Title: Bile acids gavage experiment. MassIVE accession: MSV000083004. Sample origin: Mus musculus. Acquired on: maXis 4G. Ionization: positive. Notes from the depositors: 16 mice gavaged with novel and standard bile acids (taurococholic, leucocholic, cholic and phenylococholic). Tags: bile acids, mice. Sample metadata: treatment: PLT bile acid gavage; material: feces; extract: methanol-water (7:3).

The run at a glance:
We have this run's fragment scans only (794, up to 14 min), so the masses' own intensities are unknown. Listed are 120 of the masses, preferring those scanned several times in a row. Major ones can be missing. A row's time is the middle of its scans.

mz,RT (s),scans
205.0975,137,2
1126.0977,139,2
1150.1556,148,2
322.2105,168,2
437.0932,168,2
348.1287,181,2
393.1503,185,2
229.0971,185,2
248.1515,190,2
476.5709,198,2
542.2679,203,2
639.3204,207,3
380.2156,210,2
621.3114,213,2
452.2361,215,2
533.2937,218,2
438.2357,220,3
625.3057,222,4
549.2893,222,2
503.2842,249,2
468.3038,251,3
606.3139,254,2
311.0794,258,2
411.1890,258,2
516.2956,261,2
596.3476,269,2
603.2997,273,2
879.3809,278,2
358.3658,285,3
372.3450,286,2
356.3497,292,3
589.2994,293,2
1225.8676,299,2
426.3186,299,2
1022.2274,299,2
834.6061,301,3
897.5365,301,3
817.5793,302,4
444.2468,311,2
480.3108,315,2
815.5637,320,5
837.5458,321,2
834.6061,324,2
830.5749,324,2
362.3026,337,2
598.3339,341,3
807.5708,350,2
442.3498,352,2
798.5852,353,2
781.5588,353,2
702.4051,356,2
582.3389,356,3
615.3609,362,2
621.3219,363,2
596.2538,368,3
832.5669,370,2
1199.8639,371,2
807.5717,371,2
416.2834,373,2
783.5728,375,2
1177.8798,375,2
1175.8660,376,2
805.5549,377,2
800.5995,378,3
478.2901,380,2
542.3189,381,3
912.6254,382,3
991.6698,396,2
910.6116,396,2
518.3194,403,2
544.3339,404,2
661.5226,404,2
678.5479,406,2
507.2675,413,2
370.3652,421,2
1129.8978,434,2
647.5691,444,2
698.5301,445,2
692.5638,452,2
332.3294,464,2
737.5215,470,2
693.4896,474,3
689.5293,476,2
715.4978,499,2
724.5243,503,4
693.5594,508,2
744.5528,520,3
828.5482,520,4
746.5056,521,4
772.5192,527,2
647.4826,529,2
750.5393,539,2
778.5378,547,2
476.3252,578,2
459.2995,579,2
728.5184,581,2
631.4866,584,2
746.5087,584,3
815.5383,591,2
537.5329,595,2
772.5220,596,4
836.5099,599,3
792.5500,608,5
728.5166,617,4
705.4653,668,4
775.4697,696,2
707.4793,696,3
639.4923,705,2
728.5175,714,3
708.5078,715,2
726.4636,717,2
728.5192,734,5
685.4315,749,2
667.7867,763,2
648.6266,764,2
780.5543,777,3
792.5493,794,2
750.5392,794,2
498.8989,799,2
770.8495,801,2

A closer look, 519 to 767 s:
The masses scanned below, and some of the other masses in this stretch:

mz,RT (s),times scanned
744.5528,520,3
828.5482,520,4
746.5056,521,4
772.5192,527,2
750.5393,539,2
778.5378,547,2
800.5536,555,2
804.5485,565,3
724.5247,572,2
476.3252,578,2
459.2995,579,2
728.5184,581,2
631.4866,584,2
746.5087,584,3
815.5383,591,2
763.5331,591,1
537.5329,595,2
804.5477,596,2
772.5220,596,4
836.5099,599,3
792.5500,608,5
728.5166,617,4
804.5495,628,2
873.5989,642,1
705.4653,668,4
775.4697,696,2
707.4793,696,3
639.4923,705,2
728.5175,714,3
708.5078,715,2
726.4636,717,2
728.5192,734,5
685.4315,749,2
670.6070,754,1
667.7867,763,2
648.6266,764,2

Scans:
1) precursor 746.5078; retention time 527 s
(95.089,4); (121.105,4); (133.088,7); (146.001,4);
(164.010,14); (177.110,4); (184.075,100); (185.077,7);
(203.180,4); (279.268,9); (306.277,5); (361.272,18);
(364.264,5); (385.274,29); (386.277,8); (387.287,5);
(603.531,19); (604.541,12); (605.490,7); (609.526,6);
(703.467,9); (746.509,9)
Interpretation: Ion formula probably C43H73NO7P+. Likely class: Glycerophospholipids.
Assigned peaks:
746.509: C43H73NO7P+ (precursor)
703.467: C41H68O7P+ (C2H5N lost)
609.526: C41H69O3+ (C2H4NO4P lost)
387.287: C25H39O3+
361.272: C23H37O3+
306.277: C20H36NO+
279.268: C19H35O+
203.180: C15H23+
164.010: C4H7NO4P+

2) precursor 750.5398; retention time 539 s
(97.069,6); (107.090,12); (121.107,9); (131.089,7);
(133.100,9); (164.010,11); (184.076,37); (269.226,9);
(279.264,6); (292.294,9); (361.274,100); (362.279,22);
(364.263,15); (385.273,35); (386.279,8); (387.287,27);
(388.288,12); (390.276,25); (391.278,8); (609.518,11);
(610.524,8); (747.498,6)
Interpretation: Composition C43H77NO7P+; not identified further. Likely class: Glycerophospholipids.
Assigned peaks:
390.276: C20H41NO4P+
387.287: C25H39O3+
361.274: C23H37O3+
269.226: C20H29+
184.076: C12H10NO+
164.010: C4H7NO4P+

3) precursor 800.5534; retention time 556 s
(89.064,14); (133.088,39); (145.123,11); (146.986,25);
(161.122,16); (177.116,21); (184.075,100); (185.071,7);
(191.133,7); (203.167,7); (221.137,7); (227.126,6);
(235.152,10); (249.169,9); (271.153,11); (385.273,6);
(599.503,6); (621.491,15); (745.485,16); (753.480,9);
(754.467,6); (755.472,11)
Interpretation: A weak lead: PC 34:0, C42H84NO8P, [M+K]+. Another ion of the same compound would help confirm this.
Assigned peaks:
599.503: C39H67O4+
271.153: C14H23O5+
249.169: C12H25O5+
235.152: C11H23O5+
145.123: C8H17O2+

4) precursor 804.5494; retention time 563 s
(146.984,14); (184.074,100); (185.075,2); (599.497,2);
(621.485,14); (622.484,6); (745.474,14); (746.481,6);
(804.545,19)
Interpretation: Lipid PC 38:7 (C46H78NO8P, [M+H]+); chains and positions are not fixed.
Assigned peaks:
746.481: C42H69NO8P+ (C4H10 lost)
184.074: C5H15NO4P+
146.984: C4H4O4P+

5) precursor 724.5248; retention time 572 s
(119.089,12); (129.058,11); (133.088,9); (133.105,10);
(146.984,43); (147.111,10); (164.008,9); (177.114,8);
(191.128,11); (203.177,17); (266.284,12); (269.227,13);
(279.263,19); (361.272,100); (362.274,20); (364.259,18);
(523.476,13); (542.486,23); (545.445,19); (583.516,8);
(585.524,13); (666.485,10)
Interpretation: Composition C41H75NO7P+; not identified further. Likely class: Glycerophospholipids.
Assigned peaks:
666.485: C38H69NO6P+ (C3H6O lost)
585.524: C39H69O3+ (C2H6NO4P lost)
364.259: C18H39NO4P+
361.272: C23H37O3+
269.227: C20H29+
266.284: C18H36N+
191.128: C9H19O4+
146.984: C4H4O4P+

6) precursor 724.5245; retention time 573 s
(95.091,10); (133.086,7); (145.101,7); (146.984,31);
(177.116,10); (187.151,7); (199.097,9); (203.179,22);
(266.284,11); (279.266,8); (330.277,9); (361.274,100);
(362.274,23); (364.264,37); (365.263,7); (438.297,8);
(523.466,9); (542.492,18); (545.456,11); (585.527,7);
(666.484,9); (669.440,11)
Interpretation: Composition C41H75NO7P+; not identified further. Likely class: Glycerophospholipids.
Assigned peaks:
666.484: C38H69NO6P+ (C3H6O lost)
585.527: C39H69O3+ (C2H6NO4P lost)
545.456: C35H61O4+ (C6H14NO3P lost)
542.492: C36H64NO2+ (C5H11O5P lost)
438.297: C21H45NO6P+
361.274: C23H37O3+
266.284: C18H36N+
203.179: C15H23+
199.097: C10H15O4+
146.984: C4H4O4P+
145.101: C11H13+

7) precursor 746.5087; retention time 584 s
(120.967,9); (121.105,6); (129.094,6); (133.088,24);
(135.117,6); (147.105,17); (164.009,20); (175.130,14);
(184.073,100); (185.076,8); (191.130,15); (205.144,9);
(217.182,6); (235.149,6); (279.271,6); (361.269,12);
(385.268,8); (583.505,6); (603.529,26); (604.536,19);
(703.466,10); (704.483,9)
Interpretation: Ion formula probably C43H73NO7P+. Likely class: Glycerophospholipids.
Assigned peaks:
703.466: C41H68O7P+ (C2H5N lost)
279.271: C19H35O+
235.149: C18H19+
205.144: C10H21O4+
184.073: C5H15NO4P+
135.117: C10H15+
120.967: C2H2O4P+

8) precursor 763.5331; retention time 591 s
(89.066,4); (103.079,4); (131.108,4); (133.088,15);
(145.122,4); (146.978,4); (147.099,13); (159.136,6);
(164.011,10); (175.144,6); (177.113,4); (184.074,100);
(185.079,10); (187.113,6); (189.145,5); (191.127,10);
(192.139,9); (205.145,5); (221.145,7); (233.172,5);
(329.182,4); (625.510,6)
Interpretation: A weak lead: SM 38:7;O3, C43H75N2O7P, [M+H]+.
Assigned peaks:
329.182: C12H30N2O6P+
192.139: C12H18NO+
191.127: C9H19O4+
187.113: C13H15O+
184.074: C5H15NO4P+
175.144: C8H19N2O2+
164.011: C4H7NO4P+
145.122: C8H17O2+

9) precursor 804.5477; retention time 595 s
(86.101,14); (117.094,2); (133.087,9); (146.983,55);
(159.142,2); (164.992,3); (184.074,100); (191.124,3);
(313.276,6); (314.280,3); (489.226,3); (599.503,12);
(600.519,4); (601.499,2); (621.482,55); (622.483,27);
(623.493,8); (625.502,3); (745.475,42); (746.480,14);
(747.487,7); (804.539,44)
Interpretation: Composition C44H80NNaO8P+; not identified further. Likely class: Glycerophospholipids.
Assigned peaks:
745.475: C41H71NaO8P+ (C3H9N lost)
313.276: C19H37O3+

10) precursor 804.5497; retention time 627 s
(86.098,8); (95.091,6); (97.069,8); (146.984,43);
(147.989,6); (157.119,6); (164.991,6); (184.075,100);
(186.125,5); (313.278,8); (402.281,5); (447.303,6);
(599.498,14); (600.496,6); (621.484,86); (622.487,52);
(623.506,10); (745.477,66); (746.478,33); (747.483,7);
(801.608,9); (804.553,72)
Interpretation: Composition C44H80NNaO8P+; not identified further. Likely class: Glycerophospholipids.
Assigned peaks:
804.553: C44H80NNaO8P+ (precursor)
746.478: C40H70NNaO8P+ (C4H10 lost)
745.477: C41H71NaO8P+ (C3H9N lost)
186.125: C11H17NNa+
184.075: C12H10NO+
146.984: C4H4O4P+
86.098: C5H12N+

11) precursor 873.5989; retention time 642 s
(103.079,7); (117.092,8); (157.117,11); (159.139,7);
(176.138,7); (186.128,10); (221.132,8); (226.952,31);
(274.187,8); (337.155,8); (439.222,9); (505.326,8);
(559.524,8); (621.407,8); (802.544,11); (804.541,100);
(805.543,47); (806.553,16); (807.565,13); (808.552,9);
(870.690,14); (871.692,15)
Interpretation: By mass alone: 159.139 C9H19O2+, 117.092 C6H13O2+. Formula: undetermined. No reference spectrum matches.

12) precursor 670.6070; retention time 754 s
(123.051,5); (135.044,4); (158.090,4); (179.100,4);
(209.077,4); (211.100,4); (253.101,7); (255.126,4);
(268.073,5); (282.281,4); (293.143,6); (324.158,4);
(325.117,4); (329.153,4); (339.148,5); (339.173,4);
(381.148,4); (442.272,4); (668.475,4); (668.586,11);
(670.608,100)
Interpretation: Ion formula probably C42H81NNaO3+. Another ion of the same compound would help confirm this.

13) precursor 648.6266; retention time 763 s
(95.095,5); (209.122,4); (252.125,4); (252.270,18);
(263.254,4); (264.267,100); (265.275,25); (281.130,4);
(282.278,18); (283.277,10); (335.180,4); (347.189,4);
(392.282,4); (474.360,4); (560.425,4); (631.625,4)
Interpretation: [M+H]+ of Cer 18:1;O2/24:1, C42H81NO3 (rule-based lipid annotation).
Assigned peaks:
282.278: C18H36NO+
264.267: C18H34N+
252.270: C17H34N+

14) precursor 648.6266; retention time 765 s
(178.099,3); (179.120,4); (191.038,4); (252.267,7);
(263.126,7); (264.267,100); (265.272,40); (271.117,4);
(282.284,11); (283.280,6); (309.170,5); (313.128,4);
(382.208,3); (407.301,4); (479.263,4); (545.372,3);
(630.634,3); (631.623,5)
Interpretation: A weak lead: Cer 42:2;O2, C42H81NO3, [M+H]+. This scan alone may not settle the call.
Assigned peaks:
264.267: C18H34N+
252.267: C17H34N+

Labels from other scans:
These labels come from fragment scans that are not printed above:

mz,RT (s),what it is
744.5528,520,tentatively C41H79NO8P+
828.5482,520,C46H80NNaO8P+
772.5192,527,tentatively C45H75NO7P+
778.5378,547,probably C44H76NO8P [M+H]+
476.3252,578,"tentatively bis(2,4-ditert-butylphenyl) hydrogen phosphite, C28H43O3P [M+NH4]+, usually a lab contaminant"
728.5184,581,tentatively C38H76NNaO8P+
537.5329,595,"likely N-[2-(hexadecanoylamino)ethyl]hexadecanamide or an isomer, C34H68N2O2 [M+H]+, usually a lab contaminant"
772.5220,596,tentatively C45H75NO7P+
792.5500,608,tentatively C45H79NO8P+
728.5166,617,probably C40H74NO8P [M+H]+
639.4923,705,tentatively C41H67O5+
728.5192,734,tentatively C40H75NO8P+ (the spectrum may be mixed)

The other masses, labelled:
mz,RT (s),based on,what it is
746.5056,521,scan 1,tentatively C43H73NO7P+
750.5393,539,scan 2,C43H77NO7P+
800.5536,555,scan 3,"tentatively PC 34:0, C42H84NO8P [M+K]+"
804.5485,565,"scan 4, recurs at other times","PC 38:7, C46H78NO8P [M+H]+ (perhaps background, or a peak's tail)"
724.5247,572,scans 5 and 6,C41H75NO7P+
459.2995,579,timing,"probably [M+H]+ of the molecule that gives 476.3252 (C28H43O3P), usually a lab contaminant"
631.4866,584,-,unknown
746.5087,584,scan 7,tentatively C43H73NO7P+
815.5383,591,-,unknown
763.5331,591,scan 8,"tentatively SM 38:7;O3, C43H75N2O7P [M+H]+"
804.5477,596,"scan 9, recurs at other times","C44H80NNaO8P+ (perhaps background, or a peak's tail)"
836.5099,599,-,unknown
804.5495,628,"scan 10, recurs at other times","C44H80NNaO8P+ (perhaps background, or a peak's tail)"
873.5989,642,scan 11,unknown
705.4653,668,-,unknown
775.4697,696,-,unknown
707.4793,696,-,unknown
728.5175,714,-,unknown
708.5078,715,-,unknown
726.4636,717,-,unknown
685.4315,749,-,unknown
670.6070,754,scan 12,tentatively C42H81NNaO3+
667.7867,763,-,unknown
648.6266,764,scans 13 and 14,"Cer 18:1;O2/24:1, C42H81NO3 [M+H]+"

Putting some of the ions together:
- At 578 s, 2 masses probably come from one molecule, tentatively bis(2,4-ditert-butylphenyl) hydrogen phosphite (C28H43O3P), usually a lab contaminant: 476.3252 [M+NH4]+ and 459.2995 [M+H]+.